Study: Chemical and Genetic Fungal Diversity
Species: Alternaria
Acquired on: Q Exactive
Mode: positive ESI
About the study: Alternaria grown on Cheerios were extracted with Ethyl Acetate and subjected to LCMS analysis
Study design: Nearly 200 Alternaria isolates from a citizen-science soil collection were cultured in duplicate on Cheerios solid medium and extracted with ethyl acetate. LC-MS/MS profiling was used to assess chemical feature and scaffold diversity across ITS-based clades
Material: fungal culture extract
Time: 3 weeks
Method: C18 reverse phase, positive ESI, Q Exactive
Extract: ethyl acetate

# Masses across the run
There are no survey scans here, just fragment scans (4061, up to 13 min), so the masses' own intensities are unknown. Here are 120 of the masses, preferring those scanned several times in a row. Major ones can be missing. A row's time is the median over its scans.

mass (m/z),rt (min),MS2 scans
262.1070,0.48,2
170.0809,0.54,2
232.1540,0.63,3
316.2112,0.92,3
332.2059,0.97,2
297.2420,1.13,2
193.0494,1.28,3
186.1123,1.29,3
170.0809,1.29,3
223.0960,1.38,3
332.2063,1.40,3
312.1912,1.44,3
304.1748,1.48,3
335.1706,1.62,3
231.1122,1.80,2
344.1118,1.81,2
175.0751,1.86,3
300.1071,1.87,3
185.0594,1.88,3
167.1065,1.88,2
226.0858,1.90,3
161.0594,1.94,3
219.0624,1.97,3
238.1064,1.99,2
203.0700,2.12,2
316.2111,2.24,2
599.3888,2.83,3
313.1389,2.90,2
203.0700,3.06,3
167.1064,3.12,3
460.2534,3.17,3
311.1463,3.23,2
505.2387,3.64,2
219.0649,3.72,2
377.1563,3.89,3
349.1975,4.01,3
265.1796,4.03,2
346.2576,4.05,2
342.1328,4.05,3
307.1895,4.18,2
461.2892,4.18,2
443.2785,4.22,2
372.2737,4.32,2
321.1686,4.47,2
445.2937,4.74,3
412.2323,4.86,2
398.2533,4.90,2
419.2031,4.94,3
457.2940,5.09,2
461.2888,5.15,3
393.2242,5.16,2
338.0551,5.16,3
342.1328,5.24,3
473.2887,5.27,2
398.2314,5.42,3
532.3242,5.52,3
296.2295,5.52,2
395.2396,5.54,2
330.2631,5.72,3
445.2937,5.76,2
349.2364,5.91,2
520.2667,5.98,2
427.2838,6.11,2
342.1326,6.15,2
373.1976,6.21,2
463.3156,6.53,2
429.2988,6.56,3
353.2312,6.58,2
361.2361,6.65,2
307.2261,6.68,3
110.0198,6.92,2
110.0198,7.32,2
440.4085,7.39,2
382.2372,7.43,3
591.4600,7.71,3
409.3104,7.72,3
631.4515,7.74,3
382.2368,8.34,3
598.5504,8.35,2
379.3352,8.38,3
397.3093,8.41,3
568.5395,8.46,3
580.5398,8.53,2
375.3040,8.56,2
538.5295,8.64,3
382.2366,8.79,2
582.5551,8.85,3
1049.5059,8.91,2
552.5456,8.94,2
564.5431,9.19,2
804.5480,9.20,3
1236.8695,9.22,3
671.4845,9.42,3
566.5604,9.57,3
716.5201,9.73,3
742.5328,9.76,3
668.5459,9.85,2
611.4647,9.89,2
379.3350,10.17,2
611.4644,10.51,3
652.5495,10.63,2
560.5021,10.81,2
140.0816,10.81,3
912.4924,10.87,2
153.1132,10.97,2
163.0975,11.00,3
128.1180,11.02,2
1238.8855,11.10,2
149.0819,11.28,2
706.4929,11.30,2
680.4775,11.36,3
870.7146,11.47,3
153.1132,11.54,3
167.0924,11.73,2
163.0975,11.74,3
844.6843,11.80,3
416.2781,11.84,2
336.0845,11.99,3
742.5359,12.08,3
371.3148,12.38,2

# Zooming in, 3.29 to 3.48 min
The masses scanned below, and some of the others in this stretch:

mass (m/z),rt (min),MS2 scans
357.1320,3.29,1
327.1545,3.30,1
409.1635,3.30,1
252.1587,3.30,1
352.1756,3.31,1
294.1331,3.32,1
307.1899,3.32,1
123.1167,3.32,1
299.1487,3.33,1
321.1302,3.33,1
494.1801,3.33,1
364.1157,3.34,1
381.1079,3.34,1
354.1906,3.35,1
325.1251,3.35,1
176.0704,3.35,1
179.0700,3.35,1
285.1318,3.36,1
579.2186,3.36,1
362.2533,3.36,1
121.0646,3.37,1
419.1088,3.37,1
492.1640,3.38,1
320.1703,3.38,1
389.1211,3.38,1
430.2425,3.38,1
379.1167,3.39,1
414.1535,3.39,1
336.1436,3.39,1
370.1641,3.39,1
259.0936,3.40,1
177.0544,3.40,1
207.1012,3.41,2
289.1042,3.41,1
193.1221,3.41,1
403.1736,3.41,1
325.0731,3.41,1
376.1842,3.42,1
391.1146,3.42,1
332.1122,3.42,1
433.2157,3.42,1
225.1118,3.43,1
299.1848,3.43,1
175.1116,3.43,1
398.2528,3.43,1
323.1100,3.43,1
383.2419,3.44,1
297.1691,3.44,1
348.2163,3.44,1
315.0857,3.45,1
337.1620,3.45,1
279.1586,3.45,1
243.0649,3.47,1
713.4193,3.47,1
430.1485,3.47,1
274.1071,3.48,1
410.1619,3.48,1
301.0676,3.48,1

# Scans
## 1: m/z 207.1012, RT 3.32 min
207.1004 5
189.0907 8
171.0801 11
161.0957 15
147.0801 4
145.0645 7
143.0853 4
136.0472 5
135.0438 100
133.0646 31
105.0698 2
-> The ion is C12H15O3+. (p = 1.00).
Assigned peaks:
  133.0646 C9H9O+
  135.0438 C8H7O2+
  143.0853 C11H11+
  145.0645 C10H9O+
  147.0801 C10H11O+
  161.0957 C11H13O+
  171.0801 C12H11O+
  189.0907 C12H13O2+
  207.1004 precursor

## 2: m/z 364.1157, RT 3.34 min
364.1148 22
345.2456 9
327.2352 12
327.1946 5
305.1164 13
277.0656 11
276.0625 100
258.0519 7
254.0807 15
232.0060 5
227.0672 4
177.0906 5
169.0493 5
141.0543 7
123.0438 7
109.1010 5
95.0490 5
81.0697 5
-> Formula candidates: C19H17F3NO3+ 0.17. Fragments with one fitting formula: 141.0543 C7H9O3+, 123.0438 C7H7O2+.

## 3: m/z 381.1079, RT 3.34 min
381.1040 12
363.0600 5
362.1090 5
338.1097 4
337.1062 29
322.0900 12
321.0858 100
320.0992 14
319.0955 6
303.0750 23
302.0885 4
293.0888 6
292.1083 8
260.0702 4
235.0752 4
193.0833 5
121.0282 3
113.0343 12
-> Formula candidates: C20H17N2O6+ 0.37. Neutral losses: C2H4O2 to 321.0858. Fragments with one fitting formula: 113.0343 C4H5N2O2+.

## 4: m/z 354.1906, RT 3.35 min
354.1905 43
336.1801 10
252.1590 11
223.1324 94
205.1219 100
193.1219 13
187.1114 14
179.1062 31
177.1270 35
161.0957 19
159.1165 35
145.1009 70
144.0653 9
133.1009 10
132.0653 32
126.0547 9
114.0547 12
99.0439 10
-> The ion is C18H28NO6+. (p = 0.94).
Assigned peaks:
  99.0439 C5H7O2+
  114.0547 C5H8NO2+
  126.0547 C6H8NO2+
  132.0653 C5H10NO3+
  133.1009 C10H13+
  144.0653 C6H10NO3+
  145.1009 C11H13+
  159.1165 C12H15+
  161.0957 C11H13O+
  177.1270 C12H17O+
  179.1062 C11H15O2+
  187.1114 C13H15O+
  193.1219 C12H17O2+
  205.1219 C13H17O2+
  223.1324 C13H19O3+
  252.1590 C14H22NO3+
  336.1801 C18H26NO5+
  354.1905 precursor

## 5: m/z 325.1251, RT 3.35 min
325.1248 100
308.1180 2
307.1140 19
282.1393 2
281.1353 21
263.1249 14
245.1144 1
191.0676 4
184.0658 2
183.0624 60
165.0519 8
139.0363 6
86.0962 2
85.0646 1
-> Ion C14H22NaO7+, likely [M+Na]+ of C14H22O7; structure open. (p = 0.99).
Assigned peaks:
  139.0363 C5H8NaO3+
  165.0519 C7H10NaO3+
  183.0624 C7H12NaO4+
  191.0676 C9H12NaO3+
  263.1249 C13H20NaO4+
  281.1353 C13H22NaO5+
  307.1140 C14H20NaO6+
  325.1248 precursor

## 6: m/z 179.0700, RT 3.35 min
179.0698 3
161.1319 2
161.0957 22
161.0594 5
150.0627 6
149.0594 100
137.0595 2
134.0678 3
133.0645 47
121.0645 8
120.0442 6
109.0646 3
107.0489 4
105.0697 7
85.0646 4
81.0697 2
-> The ion is C10H11O3+. (p = 1.00).
Assigned peaks:
  105.0697 C8H9+
  107.0489 C7H7O+
  121.0645 C8H9O+
  133.0645 C9H9O+
  149.0594 C9H9O2+
  161.0594 C10H9O2+
  179.0698 precursor

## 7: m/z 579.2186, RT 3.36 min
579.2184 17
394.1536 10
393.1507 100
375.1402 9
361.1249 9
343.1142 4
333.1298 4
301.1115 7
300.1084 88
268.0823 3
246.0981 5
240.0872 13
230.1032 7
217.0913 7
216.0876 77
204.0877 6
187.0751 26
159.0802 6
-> Unknown.

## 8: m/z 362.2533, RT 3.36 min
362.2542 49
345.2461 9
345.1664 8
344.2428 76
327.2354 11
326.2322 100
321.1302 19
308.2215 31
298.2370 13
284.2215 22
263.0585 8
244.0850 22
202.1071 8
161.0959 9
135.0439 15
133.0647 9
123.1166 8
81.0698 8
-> Ion C18H36NO6+, likely [M+H]+ of C18H35NO6; structure open. (p = 0.76).
Possible structures for C18H35NO6 [M+H]+ (probability):
  0.11 Broussonetine E, O=C(CCCO)CCCCCCCCC(O)C1NC(CO)C(O)C1O
  0.10 Broussonetine F, O=C(CCCCO)CCCCCCCC(O)C1NC(CO)C(O)C1O
  0.05 CCCCCCCCCCCC(=O)NC1C(O)OC(CO)C(O)C1O
  0.74 none of these
Assigned peaks:
  81.0698 C6H9+
  123.1166 C9H15+
  133.0647 C9H9O+
  135.0439 C8H7O2+
  161.0959 C11H13O+
  202.1071 C9H16NO4+
  284.2215 C16H30NO3+
  298.2370 C17H32NO3+
  308.2215 C18H30NO3+
  326.2322 C18H32NO4+
  344.2428 C18H34NO5+
  362.2542 precursor

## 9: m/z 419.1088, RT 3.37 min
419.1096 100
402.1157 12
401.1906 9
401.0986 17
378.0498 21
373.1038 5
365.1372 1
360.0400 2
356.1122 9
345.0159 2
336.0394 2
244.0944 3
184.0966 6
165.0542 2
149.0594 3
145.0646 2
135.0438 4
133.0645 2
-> Best ion formula, uncertain: C22H20NaO7+.

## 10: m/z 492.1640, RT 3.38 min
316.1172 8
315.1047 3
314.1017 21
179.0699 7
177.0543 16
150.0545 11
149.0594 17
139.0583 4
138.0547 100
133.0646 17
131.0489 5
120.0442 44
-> Formula candidates: C27H26NO8+ 0.90. Assuming C27H26NO8+: assigned ions: 316.1172 C17H18NO5+, 314.1017 C17H16NO5+, 179.0699 C10H11O3+, 177.0543 C10H9O3+, 150.0545 C8H8NO2+, 149.0594 C9H9O2+, 138.0547 C7H8NO2+, 133.0646 C9H9O+, 131.0489 C9H7O+, 120.0442 C7H6NO+.

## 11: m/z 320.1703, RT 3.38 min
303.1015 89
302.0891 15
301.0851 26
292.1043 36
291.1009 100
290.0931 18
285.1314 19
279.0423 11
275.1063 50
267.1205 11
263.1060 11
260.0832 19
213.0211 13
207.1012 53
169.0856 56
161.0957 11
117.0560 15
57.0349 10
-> Comes out with scan 5, and the two masses fit one molecule, C14H22O7, as [M+Na]+ there and [M+NH4]+ here. The ion is then C14H26NO7+.

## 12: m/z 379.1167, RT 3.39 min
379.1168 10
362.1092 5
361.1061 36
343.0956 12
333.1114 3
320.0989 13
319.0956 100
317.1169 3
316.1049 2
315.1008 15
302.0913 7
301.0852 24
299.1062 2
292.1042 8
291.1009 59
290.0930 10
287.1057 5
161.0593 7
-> The ion is C22H19O6+. (p = 1.00).
Assigned peaks:
  161.0593 C10H9O2+
  287.1057 C20H15O2+
  290.0930 C19H14O3+•
  291.1009 C19H15O3+
  301.0852 C20H13O3+
  315.1008 C21H15O3+
  319.0956 C20H15O4+
  343.0956 C22H15O4+
  361.1061 C22H17O5+
  379.1168 precursor

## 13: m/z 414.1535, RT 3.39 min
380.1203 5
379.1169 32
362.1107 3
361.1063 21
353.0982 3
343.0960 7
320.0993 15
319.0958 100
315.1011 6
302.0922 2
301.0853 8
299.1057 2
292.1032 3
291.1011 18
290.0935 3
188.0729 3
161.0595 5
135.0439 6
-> Ion C22H24NO7+, likely [M+NH4]+ of C22H20O7; structure open. (p = 0.99).
Assigned peaks:
  135.0439 C8H7O2+
  161.0595 C10H9O2+
  291.1011 C19H15O3+
  301.0853 C20H13O3+
  315.1011 C21H15O3+
  319.0958 C20H15O4+
  343.0960 C22H15O4+
  361.1063 C22H17O5+
  379.1169 C22H19O6+

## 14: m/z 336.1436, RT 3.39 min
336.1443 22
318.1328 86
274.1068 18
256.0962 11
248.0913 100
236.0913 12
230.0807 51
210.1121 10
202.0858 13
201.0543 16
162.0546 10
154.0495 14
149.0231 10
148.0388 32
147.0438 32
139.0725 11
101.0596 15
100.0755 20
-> Ion C17H22NO6+, likely [M+H]+ of C17H21NO6; structure open. (p = 0.90).
Assigned peaks:
  100.0755 C5H10NO+
  101.0596 C5H9O2+
  147.0438 C9H7O2+
  148.0388 C8H6NO2+
  149.0231 C8H5O3+
  154.0495 C7H8NO3+
  162.0546 C9H8NO2+
  201.0543 C12H9O3+
  202.0858 C12H12NO2+
  210.1121 C11H16NO3+
  230.0807 C13H12NO3+
  236.0913 C12H14NO4+
  248.0913 C13H14NO4+
  256.0962 C15H14NO3+
  274.1068 C15H16NO4+
  318.1328 C17H20NO5+
  336.1443 precursor

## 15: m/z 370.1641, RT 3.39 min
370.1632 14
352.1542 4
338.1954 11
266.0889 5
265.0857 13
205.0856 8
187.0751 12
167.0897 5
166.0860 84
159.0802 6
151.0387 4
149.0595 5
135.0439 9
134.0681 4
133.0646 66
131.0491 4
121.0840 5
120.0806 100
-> Ion C21H24NO5+, likely [M+H]+ of C21H23NO5; structure open. (p = 0.97).
Assigned peaks:
  120.0806 C8H10N+
  133.0646 C9H9O+
  135.0439 C8H7O2+
  149.0595 C9H9O2+
  159.0802 C11H11O+
  166.0860 C9H12NO2+
  187.0751 C12H11O2+
  205.0856 C12H13O3+
  265.0857 C17H13O3+
  370.1632 precursor

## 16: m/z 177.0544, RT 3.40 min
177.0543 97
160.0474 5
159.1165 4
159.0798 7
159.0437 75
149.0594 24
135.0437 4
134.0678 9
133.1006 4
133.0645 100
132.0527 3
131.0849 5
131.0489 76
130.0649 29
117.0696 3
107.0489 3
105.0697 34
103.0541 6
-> The ion is C10H9O3+. (p = 1.00).
Assigned peaks:
  103.0541 C8H7+
  105.0697 C8H9+
  131.0489 C9H7O+
  133.0645 C9H9O+
  135.0437 C8H7O2+
  149.0594 C9H9O2+
  159.0437 C10H7O2+
  177.0543 precursor

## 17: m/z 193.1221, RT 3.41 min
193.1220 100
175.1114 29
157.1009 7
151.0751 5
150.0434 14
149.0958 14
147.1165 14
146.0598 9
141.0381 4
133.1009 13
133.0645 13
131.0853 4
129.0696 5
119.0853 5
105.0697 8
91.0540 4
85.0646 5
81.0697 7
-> The ion is C12H17O2+. (p = 0.99).
Assigned peaks:
  81.0697 C6H9+
  85.0646 C5H9O+
  91.0540 C7H7+
  105.0697 C8H9+
  119.0853 C9H11+
  129.0696 C10H9+
  131.0853 C10H11+
  133.0645 C9H9O+
  133.1009 C10H13+
  147.1165 C11H15+
  149.0958 C10H13O+
  151.0751 C9H11O2+
  157.1009 C12H13+
  175.1114 C12H15O+
  193.1220 precursor

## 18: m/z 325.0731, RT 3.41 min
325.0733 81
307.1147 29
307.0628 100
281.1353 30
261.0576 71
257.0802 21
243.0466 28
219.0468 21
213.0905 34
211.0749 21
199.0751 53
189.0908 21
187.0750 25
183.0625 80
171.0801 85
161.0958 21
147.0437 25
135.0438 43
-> Best ion formula, uncertain: C15H17O6S+. (p = 0.71).
Assigned peaks:
  135.0438 C8H7O2+
  147.0437 C9H7O2+
  161.0958 C11H13O+
  171.0801 C12H11O+
  187.0750 C12H11O2+
  189.0908 C12H13O2+
  199.0751 C13H11O2+
  211.0749 C14H11O2+
  213.0905 C14H13O2+
  219.0468 C12H11O2S+
  243.0466 C14H11O2S+
  257.0802 C15H13O4+
  261.0576 C14H13O3S+
  307.0628 C15H15O5S+
  325.0733 precursor

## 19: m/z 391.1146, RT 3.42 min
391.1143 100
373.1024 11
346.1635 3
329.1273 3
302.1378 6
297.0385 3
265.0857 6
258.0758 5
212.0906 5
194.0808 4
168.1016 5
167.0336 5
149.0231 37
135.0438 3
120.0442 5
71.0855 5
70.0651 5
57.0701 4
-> Fragments with one fitting formula: 168.1016 C9H14NO2+, 71.0855 C5H11+, 70.0651 C4H8N+, 57.0701 C4H9+.

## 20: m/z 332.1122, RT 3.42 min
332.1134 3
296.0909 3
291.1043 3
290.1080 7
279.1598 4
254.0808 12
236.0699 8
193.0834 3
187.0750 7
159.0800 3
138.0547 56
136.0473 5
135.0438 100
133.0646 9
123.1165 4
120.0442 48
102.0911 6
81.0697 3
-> Best ion formula, uncertain: C17H18NO6+. (p = 0.88).
Assigned peaks:
  102.0911 C5H12NO+
  120.0442 C7H6NO+
  133.0646 C9H9O+
  135.0438 C8H7O2+
  138.0547 C7H8NO2+
  187.0750 C12H11O2+
  236.0699 C15H10NO2+
  254.0808 C15H12NO3+
  332.1134 precursor

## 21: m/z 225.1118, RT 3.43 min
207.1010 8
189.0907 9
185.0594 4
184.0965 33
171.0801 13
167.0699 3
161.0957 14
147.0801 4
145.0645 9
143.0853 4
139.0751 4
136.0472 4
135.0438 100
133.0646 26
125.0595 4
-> Ion C12H17O4+, likely [M+H]+ of C12H16O4; structure open. (p = 0.95).
Assigned peaks:
  133.0646 C9H9O+
  135.0438 C8H7O2+
  139.0751 C8H11O2+
  145.0645 C10H9O+
  147.0801 C10H11O+
  161.0957 C11H13O+
  171.0801 C12H11O+
  189.0907 C12H13O2+
  207.1010 C12H15O3+

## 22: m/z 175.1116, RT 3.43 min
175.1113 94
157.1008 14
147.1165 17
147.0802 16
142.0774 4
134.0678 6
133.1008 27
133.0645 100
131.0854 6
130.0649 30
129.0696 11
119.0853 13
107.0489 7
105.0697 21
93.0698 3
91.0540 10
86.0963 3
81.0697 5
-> The ion is C12H15O+. Possibly formed in the source. (p = 1.00).
Assigned peaks:
  81.0697 C6H9+
  91.0540 C7H7+
  105.0697 C8H9+
  107.0489 C7H7O+
  119.0853 C9H11+
  129.0696 C10H9+
  131.0854 C10H11+
  133.0645 C9H9O+
  133.1008 C10H13+
  147.0802 C10H11O+
  147.1165 C11H15+
  157.1008 C12H13+
  175.1113 precursor

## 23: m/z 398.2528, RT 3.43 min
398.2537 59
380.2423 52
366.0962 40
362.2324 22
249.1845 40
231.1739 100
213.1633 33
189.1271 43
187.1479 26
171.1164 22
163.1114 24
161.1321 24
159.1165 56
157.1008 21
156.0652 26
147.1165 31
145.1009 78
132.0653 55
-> The ion is C21H36NO6+. (p = 0.93).
Assigned peaks:
  132.0653 C5H10NO3+
  145.1009 C11H13+
  147.1165 C11H15+
  156.0652 C7H10NO3+
  157.1008 C12H13+
  159.1165 C12H15+
  161.1321 C12H17+
  163.1114 C11H15O+
  171.1164 C13H15+
  187.1479 C14H19+
  189.1271 C13H17O+
  213.1633 C16H21+
  231.1739 C16H23O+
  249.1845 C16H25O2+
  362.2324 C21H32NO4+
  380.2423 C21H34NO5+
  398.2537 precursor

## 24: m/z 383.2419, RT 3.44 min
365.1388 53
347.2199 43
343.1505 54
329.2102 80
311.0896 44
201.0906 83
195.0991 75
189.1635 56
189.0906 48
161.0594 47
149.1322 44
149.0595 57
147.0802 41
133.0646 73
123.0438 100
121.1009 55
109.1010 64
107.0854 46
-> Ion C21H35O6+, likely [M+H]+ of C21H34O6; structure open. (p = 0.91).
Assigned peaks:
  107.0854 C8H11+
  109.1010 C8H13+
  123.0438 C7H7O2+
  133.0646 C9H9O+
  147.0802 C10H11O+
  149.0595 C9H9O2+
  149.1322 C11H17+
  161.0594 C10H9O2+
  189.0906 C12H13O2+
  189.1635 C14H21+
  201.0906 C13H13O2+
  329.2102 C21H29O3+
  347.2199 C21H31O4+

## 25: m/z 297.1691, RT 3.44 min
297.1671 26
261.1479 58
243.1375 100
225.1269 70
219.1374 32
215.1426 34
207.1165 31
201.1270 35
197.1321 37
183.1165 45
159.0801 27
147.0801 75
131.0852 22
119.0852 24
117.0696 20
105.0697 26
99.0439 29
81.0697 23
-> The ion is C16H25O5+. (p = 1.00).
Assigned peaks:
  81.0697 C6H9+
  99.0439 C5H7O2+
  105.0697 C8H9+
  117.0696 C9H9+
  119.0852 C9H11+
  131.0852 C10H11+
  147.0801 C10H11O+
  159.0801 C11H11O+
  183.1165 C14H15+
  197.1321 C15H17+
  201.1270 C14H17O+
  207.1165 C16H15+
  215.1426 C15H19O+
  219.1374 C14H19O2+
  225.1269 C16H17O+
  243.1375 C16H19O2+
  261.1479 C16H21O3+
  297.1671 precursor

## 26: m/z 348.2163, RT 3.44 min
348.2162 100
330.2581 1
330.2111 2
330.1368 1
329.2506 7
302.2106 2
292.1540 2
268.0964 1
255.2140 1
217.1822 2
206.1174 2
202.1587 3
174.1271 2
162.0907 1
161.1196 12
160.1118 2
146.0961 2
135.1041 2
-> The ion is C20H30NO4+. (p = 0.99).
Assigned peaks:
  135.1041 C9H13N+•
  146.0961 C10H12N+
  160.1118 C11H14N+
  161.1196 C11H15N+•
  162.0907 C10H12NO+
  174.1271 C12H16N+
  202.1587 C14H20N+
  206.1174 C12H16NO2+
  217.1822 C15H23N+•
  292.1540 C16H22NO4+
  302.2106 C19H28NO2+
  348.2162 precursor

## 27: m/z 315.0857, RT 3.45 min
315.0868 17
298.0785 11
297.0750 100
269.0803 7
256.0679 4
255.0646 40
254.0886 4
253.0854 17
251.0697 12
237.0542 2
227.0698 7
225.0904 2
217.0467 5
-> Ion C17H15O6+, likely [M+H]+ of C17H14O6; structure open. (p = 0.91).
Assigned peaks:
  227.0698 C14H11O3+
  251.0697 C16H11O3+
  253.0854 C16H13O3+
  255.0646 C15H11O4+
  269.0803 C16H13O4+
  297.0750 C17H13O5+
  315.0868 precursor

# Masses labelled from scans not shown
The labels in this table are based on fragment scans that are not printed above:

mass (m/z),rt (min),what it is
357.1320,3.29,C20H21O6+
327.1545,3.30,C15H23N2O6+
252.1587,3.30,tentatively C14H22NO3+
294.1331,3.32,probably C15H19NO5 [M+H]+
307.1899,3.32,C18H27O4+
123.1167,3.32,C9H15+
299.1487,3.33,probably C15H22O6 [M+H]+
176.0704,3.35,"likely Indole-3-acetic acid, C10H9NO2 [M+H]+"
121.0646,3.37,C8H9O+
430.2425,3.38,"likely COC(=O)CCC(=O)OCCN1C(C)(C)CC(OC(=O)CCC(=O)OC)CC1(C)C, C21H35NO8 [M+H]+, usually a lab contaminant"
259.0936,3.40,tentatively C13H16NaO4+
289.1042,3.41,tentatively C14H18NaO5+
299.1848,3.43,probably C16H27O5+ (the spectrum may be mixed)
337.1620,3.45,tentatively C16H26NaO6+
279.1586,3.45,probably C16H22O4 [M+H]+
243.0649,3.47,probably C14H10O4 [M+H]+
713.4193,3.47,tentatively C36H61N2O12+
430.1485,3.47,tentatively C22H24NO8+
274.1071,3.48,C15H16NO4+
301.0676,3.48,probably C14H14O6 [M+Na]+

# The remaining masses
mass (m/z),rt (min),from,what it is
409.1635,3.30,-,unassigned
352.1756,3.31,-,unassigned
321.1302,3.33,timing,probably [M+Na]+ of the molecule that gives 299.1487 (C15H22O6)
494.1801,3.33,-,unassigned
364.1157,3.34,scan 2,unassigned
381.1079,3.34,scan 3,unassigned
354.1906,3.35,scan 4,C18H28NO6+
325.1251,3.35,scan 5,probably C14H22O7 [M+Na]+
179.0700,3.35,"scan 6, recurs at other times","C10H11O3+ (perhaps background, or a peak's tail)"
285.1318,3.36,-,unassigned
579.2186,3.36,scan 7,unassigned
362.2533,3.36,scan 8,probably C18H35NO6 [M+H]+
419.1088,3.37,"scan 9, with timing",probably [M+Na]+ of the molecule that gives 414.1535 (C22H20O7)
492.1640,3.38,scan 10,unassigned
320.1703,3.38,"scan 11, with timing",probably [M+NH4]+ of the molecule that gives 325.1251 (C14H22O7)
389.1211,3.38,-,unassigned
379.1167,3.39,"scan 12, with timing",probably [M+H-H2O]+ of the molecule that gives 414.1535 (C22H20O7)
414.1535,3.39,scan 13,probably C22H20O7 [M+NH4]+
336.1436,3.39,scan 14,probably C17H21NO6 [M+H]+
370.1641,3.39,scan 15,probably C21H23NO5 [M+H]+
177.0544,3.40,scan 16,C10H9O3+
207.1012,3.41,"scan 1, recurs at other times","C12H15O3+ (perhaps background, or a peak's tail)"
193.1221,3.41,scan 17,C12H17O2+
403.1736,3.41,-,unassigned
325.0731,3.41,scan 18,tentatively C15H17O6S+
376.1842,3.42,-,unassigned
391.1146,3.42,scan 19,unassigned
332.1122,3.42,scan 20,tentatively C17H18NO6+
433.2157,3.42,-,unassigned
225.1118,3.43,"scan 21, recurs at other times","probably C12H16O4 [M+H]+ (perhaps background, or a peak's tail)"
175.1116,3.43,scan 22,C12H15O+
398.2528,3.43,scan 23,C21H36NO6+
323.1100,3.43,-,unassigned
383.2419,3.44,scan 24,probably C21H34O6 [M+H]+
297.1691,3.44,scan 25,C16H25O5+
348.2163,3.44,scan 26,C20H30NO4+
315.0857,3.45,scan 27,probably C17H14O6 [M+H]+
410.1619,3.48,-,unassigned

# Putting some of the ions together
- At 3.33 min, 2 masses probably come from one molecule, C15H22O6: 299.1487 [M+H]+ and 321.1302 [M+Na]+.
- At 3.35 min, 2 masses probably come from one molecule, C14H22O7: 325.1251 [M+Na]+ and 320.1703 [M+NH4]+.
- At 3.39 min, 3 masses probably come from one molecule, C22H20O7: 414.1535 [M+NH4]+, 419.1088 [M+Na]+ and 379.1167 [M+H-H2O]+.